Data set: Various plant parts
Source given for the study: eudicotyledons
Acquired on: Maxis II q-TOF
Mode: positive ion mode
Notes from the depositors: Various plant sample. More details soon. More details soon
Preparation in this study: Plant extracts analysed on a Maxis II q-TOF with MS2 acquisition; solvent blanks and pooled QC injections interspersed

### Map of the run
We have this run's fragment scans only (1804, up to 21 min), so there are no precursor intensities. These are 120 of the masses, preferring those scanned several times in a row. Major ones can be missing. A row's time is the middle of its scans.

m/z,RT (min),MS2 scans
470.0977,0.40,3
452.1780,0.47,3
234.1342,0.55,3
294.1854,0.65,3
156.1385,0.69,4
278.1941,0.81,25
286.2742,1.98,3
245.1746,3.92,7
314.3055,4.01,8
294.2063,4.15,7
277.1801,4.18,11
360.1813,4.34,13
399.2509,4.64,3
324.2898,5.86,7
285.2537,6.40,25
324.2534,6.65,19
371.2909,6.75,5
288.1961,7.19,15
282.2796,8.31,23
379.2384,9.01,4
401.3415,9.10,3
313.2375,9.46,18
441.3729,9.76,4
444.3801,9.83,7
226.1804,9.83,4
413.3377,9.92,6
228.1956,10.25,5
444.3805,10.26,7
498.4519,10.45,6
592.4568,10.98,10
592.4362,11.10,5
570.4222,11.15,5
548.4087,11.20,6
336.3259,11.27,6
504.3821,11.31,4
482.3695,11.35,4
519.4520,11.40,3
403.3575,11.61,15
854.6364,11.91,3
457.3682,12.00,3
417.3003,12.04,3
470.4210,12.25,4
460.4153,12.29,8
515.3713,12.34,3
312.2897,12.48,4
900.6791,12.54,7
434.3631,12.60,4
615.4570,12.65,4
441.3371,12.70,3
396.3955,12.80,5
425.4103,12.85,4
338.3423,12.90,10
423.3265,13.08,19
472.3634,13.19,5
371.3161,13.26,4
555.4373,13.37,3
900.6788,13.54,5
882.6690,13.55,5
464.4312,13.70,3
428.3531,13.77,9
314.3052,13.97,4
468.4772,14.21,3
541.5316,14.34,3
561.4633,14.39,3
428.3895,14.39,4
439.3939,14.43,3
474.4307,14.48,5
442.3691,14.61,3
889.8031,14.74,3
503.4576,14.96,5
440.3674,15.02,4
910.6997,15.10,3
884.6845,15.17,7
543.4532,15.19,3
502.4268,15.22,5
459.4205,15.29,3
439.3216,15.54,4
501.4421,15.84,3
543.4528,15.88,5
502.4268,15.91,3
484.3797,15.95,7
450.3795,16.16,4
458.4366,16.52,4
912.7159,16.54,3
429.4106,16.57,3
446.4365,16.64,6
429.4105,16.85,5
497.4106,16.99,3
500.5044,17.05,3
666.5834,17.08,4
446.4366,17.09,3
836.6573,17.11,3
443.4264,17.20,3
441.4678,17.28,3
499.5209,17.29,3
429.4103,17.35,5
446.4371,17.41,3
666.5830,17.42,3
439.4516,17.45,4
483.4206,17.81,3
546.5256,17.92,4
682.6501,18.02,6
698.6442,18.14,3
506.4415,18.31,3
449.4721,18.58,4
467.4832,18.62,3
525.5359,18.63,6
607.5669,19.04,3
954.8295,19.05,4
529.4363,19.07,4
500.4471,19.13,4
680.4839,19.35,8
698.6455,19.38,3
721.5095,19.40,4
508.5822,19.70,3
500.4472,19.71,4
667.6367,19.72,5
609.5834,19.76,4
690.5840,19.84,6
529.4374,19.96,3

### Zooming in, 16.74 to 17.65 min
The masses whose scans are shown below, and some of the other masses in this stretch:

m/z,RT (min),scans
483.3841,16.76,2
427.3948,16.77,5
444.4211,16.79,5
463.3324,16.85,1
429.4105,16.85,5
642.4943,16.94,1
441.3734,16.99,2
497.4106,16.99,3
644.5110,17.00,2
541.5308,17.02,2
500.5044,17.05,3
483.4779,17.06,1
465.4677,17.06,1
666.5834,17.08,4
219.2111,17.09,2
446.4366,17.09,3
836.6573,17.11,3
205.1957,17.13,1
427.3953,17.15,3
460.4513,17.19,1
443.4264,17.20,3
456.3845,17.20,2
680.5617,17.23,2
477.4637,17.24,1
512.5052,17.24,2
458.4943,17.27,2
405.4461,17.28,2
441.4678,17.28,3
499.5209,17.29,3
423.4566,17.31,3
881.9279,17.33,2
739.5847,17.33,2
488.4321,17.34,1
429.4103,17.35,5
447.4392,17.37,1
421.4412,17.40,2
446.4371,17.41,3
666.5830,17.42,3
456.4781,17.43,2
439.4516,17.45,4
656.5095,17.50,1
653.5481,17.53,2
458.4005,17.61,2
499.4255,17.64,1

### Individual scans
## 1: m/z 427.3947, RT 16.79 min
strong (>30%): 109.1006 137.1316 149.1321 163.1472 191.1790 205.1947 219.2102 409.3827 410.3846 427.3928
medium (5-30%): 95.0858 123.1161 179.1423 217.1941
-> The ion is C30H51O+. (p = 1.00). Class: Prenol lipids.
Peaks: 427.3928: C30H51O+ precursor; 409.3827: C30H49+ loss of H2O; 219.2102: C16H27+; 217.1941: C16H25+; 205.1947: C15H25+; 179.1423: C12H19O+; 109.1006: C8H13+; 95.0858: C7H11+

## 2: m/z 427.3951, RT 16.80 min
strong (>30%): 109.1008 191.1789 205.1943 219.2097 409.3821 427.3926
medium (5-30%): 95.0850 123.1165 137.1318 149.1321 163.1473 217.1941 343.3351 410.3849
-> The ion is C30H51O+. (p = 1.00). Class: Prenol lipids.
Peaks: 427.3926: C30H51O+ precursor; 409.3821: C30H49+ loss of H2O; 343.3351: C25H43+ loss of C5H8O; 219.2097: C16H27+; 217.1941: C16H25+; 205.1943: C15H25+; 109.1008: C8H13+; 95.0850: C7H11+

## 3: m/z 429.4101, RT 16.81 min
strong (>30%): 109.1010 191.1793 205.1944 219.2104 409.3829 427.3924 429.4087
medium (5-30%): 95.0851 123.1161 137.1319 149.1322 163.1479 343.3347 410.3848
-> Ion C30H53O+, likely [M+H]+ of C30H52O; structure open. (p = 0.94).
Peaks: 429.4087: C30H53O+ precursor; 343.3347: C25H43+ loss of C5H10O; 219.2104: C16H27+; 205.1944: C15H25+; 109.1010: C8H13+; 95.0851: C7H11+
Candidates for C30H52O [M+H]+, with the chance of each: Diplopterol, CC(C)(O)C1CCC2(C)C1CCC1(C)C2CCC2C3(C)CCCC(C)(C)C3CCC21C (0.05); Epifriedelanol, CC1C(O)CCC2C1(C)CCC1C2(C)CCC2(C)C3CC(C)(C)CCC3(C)CCC12C (0.05); CC1CCC2(C)CCC3(C)C(CCC4C5(C)C(O)CCC(C)(C)C5CCC43C)C2C1C (0.04); moretan-29-ol, CC(CO)C1CCC2(C)C1CCC1(C)C2CCC2C3(C)CCCC(C)(C)C3CCC21C (0.04); Tetrahymanol, CC1(C)CCCC2(C)C1CCC1(C)C2CCC2C3(C)CCC(O)C(C)(C)C3CCC21C (0.03); not listed (0.79)

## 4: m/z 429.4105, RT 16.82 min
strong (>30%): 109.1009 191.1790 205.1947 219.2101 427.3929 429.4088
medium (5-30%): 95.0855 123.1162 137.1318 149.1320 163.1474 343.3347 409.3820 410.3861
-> The ion is C30H53O+. (p = 0.99).
Peaks: 429.4088: C30H53O+ precursor; 343.3347: C25H43+ loss of C5H10O; 219.2101: C16H27+; 205.1947: C15H25+; 109.1009: C8H13+; 95.0855: C7H11+

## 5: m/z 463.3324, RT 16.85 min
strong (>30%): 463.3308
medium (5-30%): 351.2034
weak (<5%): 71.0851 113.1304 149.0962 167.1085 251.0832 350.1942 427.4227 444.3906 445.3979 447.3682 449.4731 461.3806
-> Tentative composition C30H43N2O2+.

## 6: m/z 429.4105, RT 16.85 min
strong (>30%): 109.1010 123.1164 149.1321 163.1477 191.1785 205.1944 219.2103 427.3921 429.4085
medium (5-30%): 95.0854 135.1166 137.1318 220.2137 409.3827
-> The ion is C30H53O+. (p = 0.99).
Peaks: 429.4085: C30H53O+ precursor; 219.2103: C16H27+; 205.1944: C15H25+; 109.1010: C8H13+; 95.0854: C7H11+

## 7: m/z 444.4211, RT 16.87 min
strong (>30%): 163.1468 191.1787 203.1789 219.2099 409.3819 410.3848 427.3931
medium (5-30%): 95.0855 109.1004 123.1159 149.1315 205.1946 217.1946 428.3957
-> Ion C30H54NO+, likely [M+NH4]+ of C30H50O; structure open. (p = 0.85).
Peaks: 427.3931: C30H51O+ loss of NH3; 409.3819: C30H49+ loss of H2O + NH3; 219.2099: C16H27+; 217.1946: C16H25+; 205.1946: C15H25+; 203.1789: C15H23+; 109.1004: C8H13+; 95.0855: C7H11+

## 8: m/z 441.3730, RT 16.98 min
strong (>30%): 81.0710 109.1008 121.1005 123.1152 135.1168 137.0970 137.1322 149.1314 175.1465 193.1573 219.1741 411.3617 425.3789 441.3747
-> The ion is C30H49O2+. (p = 1.00).
Peaks: 441.3747: C30H49O2+ precursor; 411.3617: C29H47O+ loss of CH2O; 219.1741: C15H23O+; 193.1573: C13H21O+; 109.1008: C8H13+

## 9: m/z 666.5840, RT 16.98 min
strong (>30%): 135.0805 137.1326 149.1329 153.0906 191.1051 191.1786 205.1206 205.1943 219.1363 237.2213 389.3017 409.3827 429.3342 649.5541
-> Ion C44H76NO3+, likely [M+NH4]+ of C44H72O3; structure open. (p = 0.93).
Peaks: 649.5541: C44H73O3+ loss of NH3; 429.3342: C28H45O3+; 409.3827: C30H49+; 237.2213: C16H29O+; 205.1943: C15H25+; 153.0906: C9H13O2+; 135.0805: C9H11O+
Candidates for C44H72O3 [M+NH4]+, with the chance of each: CCCCCCCCCCCCCCCC(=O)Oc1cc2c(c(C)c1C)OC(C)(CCC=C(C)CCC=C(C)CCC=C(C)C)CC2 (in silico) (0.09); CCCCCCCCCCCCCCC(=O)Oc1c(C)c(C)c2c(c1C)CCC(C)(CCC=C(C)CCC=C(C)CCC=C(C)C)O2 (in silico) (0.04); CCCCCCCCCCCCCCCC(=O)Oc1cc(C)c2c(c1C)CCC(C)(CCC=C(C)CCC=C(C)CCC=C(C)C)O2 (in silico) (0.03); not listed (0.84)

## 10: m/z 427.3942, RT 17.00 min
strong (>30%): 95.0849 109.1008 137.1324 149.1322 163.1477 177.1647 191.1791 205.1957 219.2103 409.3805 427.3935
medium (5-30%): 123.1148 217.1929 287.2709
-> Ion C30H51O+, likely [M+H]+ of C30H50O; structure open. (p = 0.91).
Peaks: 427.3935: C30H51O+ precursor; 409.3805: C30H49+ loss of H2O; 219.2103: C16H27+; 205.1957: C15H25+; 109.1008: C8H13+; 95.0849: C7H11+

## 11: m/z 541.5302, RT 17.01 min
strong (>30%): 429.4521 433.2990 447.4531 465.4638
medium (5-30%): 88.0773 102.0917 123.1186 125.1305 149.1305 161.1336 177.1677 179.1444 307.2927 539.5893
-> The ion is C33H69N2O3+. Another ion of the same compound would help confirm this.

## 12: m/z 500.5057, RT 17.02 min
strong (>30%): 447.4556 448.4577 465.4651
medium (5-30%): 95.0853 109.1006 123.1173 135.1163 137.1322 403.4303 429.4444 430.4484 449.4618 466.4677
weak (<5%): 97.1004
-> Ion C31H66NO3+, likely [M+NH4]+ of C31H62O3; structure open. (p = 0.99). Class: Fatty Acyls.
Peaks: 465.4651: C31H61O2+ loss of H2O + NH3; 447.4556: C31H59O+ loss of 2 H2O + NH3; 429.4444: C31H57+; 403.4303: C29H55+; 109.1006: C8H13+; 97.1004: C7H13+; 95.0853: C7H11+

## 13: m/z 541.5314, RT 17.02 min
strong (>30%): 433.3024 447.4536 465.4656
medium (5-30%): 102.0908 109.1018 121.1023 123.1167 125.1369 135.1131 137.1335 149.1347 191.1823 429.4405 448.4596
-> The ion is C33H69N2O3+. Another ion of the same compound would help confirm this. (p = 0.96).
Peaks: 465.4656: C31H61O2+ loss of C2H8N2O; 447.4536: C31H59O+; 429.4405: C26H57N2O2+; 109.1018: C8H13+; 102.0908: C5H12NO+

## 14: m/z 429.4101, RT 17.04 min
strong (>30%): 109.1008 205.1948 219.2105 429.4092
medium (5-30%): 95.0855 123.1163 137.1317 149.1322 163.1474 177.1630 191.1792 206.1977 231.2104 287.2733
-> The ion is C30H53O+. (p = 0.99).
Peaks: 429.4092: C30H53O+ precursor; 287.2733: C21H35+; 231.2104: C17H27+; 219.2105: C16H27+; 205.1948: C15H25+; 177.1630: C13H21+; 109.1008: C8H13+; 95.0855: C7H11+

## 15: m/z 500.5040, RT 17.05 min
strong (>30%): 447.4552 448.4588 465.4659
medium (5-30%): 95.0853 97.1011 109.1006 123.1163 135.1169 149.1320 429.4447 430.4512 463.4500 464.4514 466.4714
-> Ion C31H66NO3+, likely [M+NH4]+ of C31H62O3; structure open. (p = 0.99). Class: Fatty Acyls.
Peaks: 465.4659: C31H61O2+ loss of H2O + NH3; 447.4552: C31H59O+ loss of 2 H2O + NH3; 429.4447: C31H57+; 109.1006: C8H13+; 97.1011: C7H13+; 95.0853: C7H11+

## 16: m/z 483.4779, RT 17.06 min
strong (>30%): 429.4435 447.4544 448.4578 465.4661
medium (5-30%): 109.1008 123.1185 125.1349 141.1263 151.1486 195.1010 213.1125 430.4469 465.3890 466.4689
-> Appears at about the same time as scan 12, and the two masses fit one molecule, C31H62O3, as [M+NH4]+ there and [M+H]+ here. So this ion is probably C31H63O3+.
Peaks: 465.4661: C31H61O2+ loss of H2O; 447.4544: C31H59O+ loss of 2 H2O; 429.4435: C31H57+ loss of 3 H2O; 151.1486: C11H19+; 141.1263: C9H17O+; 109.1008: C8H13+
Candidates for C31H62O3 [M+H]+, with the chance of each: [2,2-bis(hydroxymethyl)cyclooctacosyl]methanol, OCC1CCCCCCCCCCCCCCCCCCCCCCCCCCC1(CO)CO (0.14); omega-hydroxyhentriacontanoic acid, O=C(O)CCCCCCCCCCCCCCCCCCCCCCCCCCCCCCO (0.11); Methyl 30-hydroxytriacontanoate, COC(=O)CCCCCCCCCCCCCCCCCCCCCCCCCCCCCO (0.04); not listed (0.71)

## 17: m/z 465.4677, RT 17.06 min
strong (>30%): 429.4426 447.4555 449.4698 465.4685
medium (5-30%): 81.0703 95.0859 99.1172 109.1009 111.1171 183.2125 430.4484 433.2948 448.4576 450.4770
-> Comes out with scan 12, and the two masses fit one molecule, C31H62O3, as [M+NH4]+ there and [M+H-H2O]+ here. The ion is then C31H61O2+.
Peaks: 465.4685: C31H61O2+ precursor; 447.4555: C31H59O+ loss of H2O; 429.4426: C31H57+ loss of 2 H2O; 111.1171: C8H15+; 109.1009: C8H13+; 99.1172: C7H15+; 95.0859: C7H11+; 81.0703: C6H9+

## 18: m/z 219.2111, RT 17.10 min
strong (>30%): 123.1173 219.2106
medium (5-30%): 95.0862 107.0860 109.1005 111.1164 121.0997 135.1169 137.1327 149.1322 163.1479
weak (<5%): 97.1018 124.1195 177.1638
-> The ion is C16H27+. (p = 1.00).
Peaks: 219.2106: C16H27+ precursor; 177.1638: C13H21+ loss of C3H6; 111.1164: C8H15+; 109.1005: C8H13+; 107.0860: C8H11+; 97.1018: C7H13+; 95.0862: C7H11+

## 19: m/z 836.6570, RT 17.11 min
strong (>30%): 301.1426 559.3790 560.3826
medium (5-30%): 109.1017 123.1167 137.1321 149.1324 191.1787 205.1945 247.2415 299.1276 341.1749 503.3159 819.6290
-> Neutral losses: NH3 to 819.6290. By mass alone: 109.1017 C8H13+.

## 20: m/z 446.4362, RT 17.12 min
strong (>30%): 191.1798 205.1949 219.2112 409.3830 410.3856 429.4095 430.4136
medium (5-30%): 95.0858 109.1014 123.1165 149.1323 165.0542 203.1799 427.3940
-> Ion C30H56NO+, likely [M+NH4]+ of C30H52O; structure open. (p = 0.87).
Peaks: 429.4095: C30H53O+ loss of NH3; 219.2112: C16H27+; 205.1949: C15H25+; 203.1799: C15H23+; 109.1014: C8H13+; 95.0858: C7H11+

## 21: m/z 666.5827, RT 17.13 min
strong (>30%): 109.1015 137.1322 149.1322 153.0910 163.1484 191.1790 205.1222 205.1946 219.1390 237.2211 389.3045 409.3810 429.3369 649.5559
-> Ion C44H76NO3+, likely [M+NH4]+ of C44H72O3; structure open. (p = 0.94).
Peaks: 649.5559: C44H73O3+ loss of NH3; 429.3369: C28H45O3+; 409.3810: C30H49+; 389.3045: C25H41O3+; 237.2211: C16H29O+; 205.1946: C15H25+; 205.1222: C13H17O2+; 153.0910: C9H13O2+; 109.1015: C8H13+
Candidates for C44H72O3 [M+NH4]+, with the chance of each: CCCCCCCCCCCCCCCC(=O)Oc1cc2c(c(C)c1C)OC(C)(CCC=C(C)CCC=C(C)CCC=C(C)C)CC2 (in silico) (0.09); CCCCCCCCCCCCCCC(=O)Oc1c(C)c(C)c2c(c1C)CCC(C)(CCC=C(C)CCC=C(C)CCC=C(C)C)O2 (in silico) (0.04); CCCCCCCCCCCCCCCC(=O)Oc1cc(C)c2c(c1C)CCC(C)(CCC=C(C)CCC=C(C)CCC=C(C)C)O2 (in silico) (0.03); not listed (0.84)

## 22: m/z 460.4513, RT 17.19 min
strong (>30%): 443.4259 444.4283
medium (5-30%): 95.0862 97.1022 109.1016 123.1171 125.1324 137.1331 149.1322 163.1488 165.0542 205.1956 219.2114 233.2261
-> Tentative composition C31H58NO+. (p = 0.81).
Peaks: 443.4259: C31H55O+ loss of NH3; 233.2261: C17H29+; 219.2114: C16H27+; 205.1956: C15H25+; 125.1324: C9H17+; 109.1016: C8H13+; 95.0862: C7H11+

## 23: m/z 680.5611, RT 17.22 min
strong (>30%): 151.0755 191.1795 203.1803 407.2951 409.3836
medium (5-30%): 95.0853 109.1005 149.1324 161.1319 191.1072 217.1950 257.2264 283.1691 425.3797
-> Formula candidates: C44H74NO4+ 0.73. Under C44H74NO4+: assigned product ions: 425.3797 C30H49O+, 409.3836 C30H49+, 407.2951 C28H39O2+, 283.1691 C19H23O2+, 257.2264 C19H29+, 217.1950 C16H25+, 203.1803 C15H23+, 191.1072 C12H15O2+, 161.1319 C12H17+, 151.0755 C9H11O2+, 109.1005 C8H13+, 95.0853 C7H11+.

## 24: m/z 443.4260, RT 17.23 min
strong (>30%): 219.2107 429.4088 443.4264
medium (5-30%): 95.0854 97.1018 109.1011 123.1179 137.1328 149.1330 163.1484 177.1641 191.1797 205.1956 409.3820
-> Tentative composition C31H55O+. Another ion of the same compound would help confirm this. (p = 0.66).
Peaks: 443.4264: C31H55O+ precursor; 429.4088: C30H53O+ loss of CH2; 409.3820: C30H49+; 219.2107: C16H27+; 205.1956: C15H25+; 177.1641: C13H21+; 109.1011: C8H13+; 97.1018: C7H13+; 95.0854: C7H11+

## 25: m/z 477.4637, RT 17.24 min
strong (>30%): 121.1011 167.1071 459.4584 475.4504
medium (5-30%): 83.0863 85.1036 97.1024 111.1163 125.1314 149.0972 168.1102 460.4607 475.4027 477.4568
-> Tentative composition C32H61O2+. A better scan would help confirm this. (p = 0.79).
Peaks: 167.1071: C10H15O2+; 125.1314: C9H17+; 111.1163: C8H15+; 83.0863: C6H11+

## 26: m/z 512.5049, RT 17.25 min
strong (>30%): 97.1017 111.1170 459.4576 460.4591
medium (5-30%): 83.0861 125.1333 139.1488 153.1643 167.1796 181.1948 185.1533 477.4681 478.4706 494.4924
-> Ion C32H66NO3+, likely [M+NH4]+ of C32H62O3; structure open. (p = 0.74).
Peaks: 494.4924: C32H64NO2+ loss of H2O; 477.4681: C32H61O2+ loss of H2O + NH3; 459.4576: C32H59O+ loss of 2 H2O + NH3; 185.1533: C11H21O2+; 181.1948: C13H25+; 167.1796: C12H23+; 153.1643: C11H21+; 139.1488: C10H19+; 111.1170: C8H15+; 97.1017: C7H13+; 83.0861: C6H11+

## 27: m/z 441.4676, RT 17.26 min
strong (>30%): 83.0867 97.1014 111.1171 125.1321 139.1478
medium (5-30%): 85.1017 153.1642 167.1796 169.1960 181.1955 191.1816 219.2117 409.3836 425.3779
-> Ion C29H61O2+, likely [M+H]+ of C29H60O2; structure open. (p = 0.77).
Peaks: 181.1955: C13H25+; 167.1796: C12H23+; 153.1642: C11H21+; 139.1478: C10H19+; 125.1321: C9H17+; 111.1171: C8H15+; 97.1014: C7H13+; 85.1017: C6H13+

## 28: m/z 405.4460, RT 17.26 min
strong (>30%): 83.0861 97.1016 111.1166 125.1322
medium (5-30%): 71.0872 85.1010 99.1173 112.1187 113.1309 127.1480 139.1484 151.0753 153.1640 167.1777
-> Elutes with scan 27, and the two masses fit one molecule, C29H60O2, as [M+H]+ there and [M+H-2H2O]+ here. That would make the ion C29H57+.
Peaks: 153.1640: C11H21+; 139.1484: C10H19+; 127.1480: C9H19+; 125.1322: C9H17+; 111.1166: C8H15+; 99.1173: C7H15+; 97.1016: C7H13+; 85.1010: C6H13+; 83.0861: C6H11+

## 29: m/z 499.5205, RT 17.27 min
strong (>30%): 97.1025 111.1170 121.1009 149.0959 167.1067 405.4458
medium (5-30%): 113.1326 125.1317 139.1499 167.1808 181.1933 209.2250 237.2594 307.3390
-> By mass alone: 125.1317 C9H17+, 113.1326 C8H17+, 111.1170 C8H15+. Formula candidates: C31H67N2O2+ 0.26.

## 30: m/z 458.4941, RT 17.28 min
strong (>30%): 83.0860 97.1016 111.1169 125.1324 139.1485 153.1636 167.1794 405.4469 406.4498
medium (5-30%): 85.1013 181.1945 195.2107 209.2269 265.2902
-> Elutes with scan 27, and the two masses fit one molecule, C29H60O2, as [M+H]+ there and [M+NH4]+ here. So this ion is probably C29H64NO2+.
Peaks: 405.4469: C29H57+ loss of 2 H2O + NH3; 209.2269: C15H29+; 195.2107: C14H27+; 181.1945: C13H25+; 167.1794: C12H23+; 153.1636: C11H21+; 139.1485: C10H19+; 125.1324: C9H17+; 111.1169: C8H15+; 97.1016: C7H13+; 85.1013: C6H13+; 83.0860: C6H11+

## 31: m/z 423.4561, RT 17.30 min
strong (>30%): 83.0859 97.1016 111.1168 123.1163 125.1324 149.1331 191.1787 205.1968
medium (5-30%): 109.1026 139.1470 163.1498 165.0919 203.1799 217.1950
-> Ion C29H59O+, likely [M+H]+ of C29H58O; structure open. (p = 0.77).
Peaks: 139.1470: C10H19+; 125.1324: C9H17+; 111.1168: C8H15+; 97.1016: C7H13+; 83.0859: C6H11+

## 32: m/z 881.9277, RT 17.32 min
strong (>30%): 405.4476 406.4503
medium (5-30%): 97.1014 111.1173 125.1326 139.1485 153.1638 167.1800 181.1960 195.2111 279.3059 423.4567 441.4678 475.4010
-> By mass alone: 167.1800 C12H23+, 153.1638 C11H21+, 139.1485 C10H19+, 125.1326 C9H17+, 111.1173 C8H15+, 97.1014 C7H13+.

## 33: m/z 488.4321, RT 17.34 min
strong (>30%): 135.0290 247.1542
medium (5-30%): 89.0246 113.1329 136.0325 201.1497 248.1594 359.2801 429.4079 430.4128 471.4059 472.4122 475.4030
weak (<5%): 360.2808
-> Ion C28H58NO5+, likely [M+NH4]+ of C28H54O5; structure open. (p = 0.98).
Peaks: 471.4059: C28H55O5+ loss of NH3; 359.2801: C20H39O5+; 247.1542: C12H23O5+; 135.0290: C4H7O5+; 113.1329: C8H17+

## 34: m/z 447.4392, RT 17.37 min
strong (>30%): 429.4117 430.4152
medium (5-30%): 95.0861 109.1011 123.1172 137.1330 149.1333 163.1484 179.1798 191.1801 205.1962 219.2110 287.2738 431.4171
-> Tentative composition C30H56NO+. The selected precursor is its M+1 isotope peak.

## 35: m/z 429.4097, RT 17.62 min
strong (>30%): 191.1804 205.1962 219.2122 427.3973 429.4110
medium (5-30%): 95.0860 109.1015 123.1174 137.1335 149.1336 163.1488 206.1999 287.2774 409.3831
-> Tentative composition C30H53O+. A better scan would help confirm this.

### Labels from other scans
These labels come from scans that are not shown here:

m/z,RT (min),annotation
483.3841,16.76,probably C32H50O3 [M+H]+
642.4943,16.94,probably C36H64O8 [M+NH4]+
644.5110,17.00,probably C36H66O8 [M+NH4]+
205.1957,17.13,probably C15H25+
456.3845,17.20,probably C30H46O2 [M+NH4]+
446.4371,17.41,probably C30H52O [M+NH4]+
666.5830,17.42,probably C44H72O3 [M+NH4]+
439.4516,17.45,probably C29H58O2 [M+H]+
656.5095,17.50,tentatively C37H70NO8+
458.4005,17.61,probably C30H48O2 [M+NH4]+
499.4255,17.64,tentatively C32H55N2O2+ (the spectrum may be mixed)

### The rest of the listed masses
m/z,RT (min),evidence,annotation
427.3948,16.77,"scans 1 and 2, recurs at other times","C30H51O+ (perhaps background, or a peak's tail)"
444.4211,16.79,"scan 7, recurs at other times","probably C30H50O [M+NH4]+ (perhaps background, or a peak's tail)"
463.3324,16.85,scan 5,tentatively C30H43N2O2+
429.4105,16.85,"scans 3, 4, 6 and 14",probably C30H52O [M+H]+
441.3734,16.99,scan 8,C30H49O2+
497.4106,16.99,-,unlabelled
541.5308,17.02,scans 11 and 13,probably C33H69N2O3+
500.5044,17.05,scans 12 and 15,probably C31H62O3 [M+NH4]+
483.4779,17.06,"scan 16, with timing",probably [M+H]+ of the molecule that gives 500.5044 (C31H62O3)
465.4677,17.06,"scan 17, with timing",probably [M+H-H2O]+ of the molecule that gives 500.5044 (C31H62O3)
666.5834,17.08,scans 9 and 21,probably C44H72O3 [M+NH4]+
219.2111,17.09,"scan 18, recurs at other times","C16H27+ (perhaps background, or a peak's tail)"
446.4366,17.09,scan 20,probably C30H52O [M+NH4]+
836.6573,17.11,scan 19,unlabelled
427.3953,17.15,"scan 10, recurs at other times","probably C30H50O [M+H]+ (perhaps background, or a peak's tail)"
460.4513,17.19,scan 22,tentatively C31H58NO+
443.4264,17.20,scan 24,tentatively C31H55O+
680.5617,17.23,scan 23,unlabelled
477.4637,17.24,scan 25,tentatively C32H61O2+
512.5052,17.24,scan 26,probably C32H62O3 [M+NH4]+
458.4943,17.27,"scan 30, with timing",probably [M+NH4]+ of the molecule that gives 441.4678 (C29H60O2)
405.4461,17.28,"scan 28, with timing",probably [M+H-2H2O]+ of the molecule that gives 441.4678 (C29H60O2)
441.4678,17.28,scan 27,probably C29H60O2 [M+H]+
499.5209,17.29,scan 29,unlabelled
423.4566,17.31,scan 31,probably C29H58O [M+H]+
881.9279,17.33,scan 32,unlabelled
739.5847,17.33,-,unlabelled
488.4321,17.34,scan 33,probably C28H54O5 [M+NH4]+
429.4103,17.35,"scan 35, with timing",probably [M+H]+ of the molecule that gives 446.4371 (C30H52O)
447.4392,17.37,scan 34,perhaps an isotope peak of C30H56NO+
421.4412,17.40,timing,probably [M+H-H2O]+ of the molecule that gives 439.4516 (C29H58O2)
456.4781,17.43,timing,probably [M+NH4]+ of the molecule that gives 439.4516 (C29H58O2)
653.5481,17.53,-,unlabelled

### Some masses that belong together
- At 17.05 min, 3 masses probably come from one molecule, C31H62O3: 500.5044 [M+NH4]+, 483.4779 [M+H]+ and 465.4677 [M+H-H2O]+.
- At 17.28 min, 3 masses probably come from one molecule, C29H60O2: 441.4678 [M+H]+, 458.4943 [M+NH4]+ and 405.4461 [M+H-2H2O]+.
- At 17.41 min, 2 masses probably come from one molecule, C30H52O: 446.4371 [M+NH4]+ and 429.4103 [M+H]+.
- At 17.45 min, 3 masses probably come from one molecule, C29H58O2: 439.4516 [M+H]+, 456.4781 [M+NH4]+ and 421.4412 [M+H-H2O]+.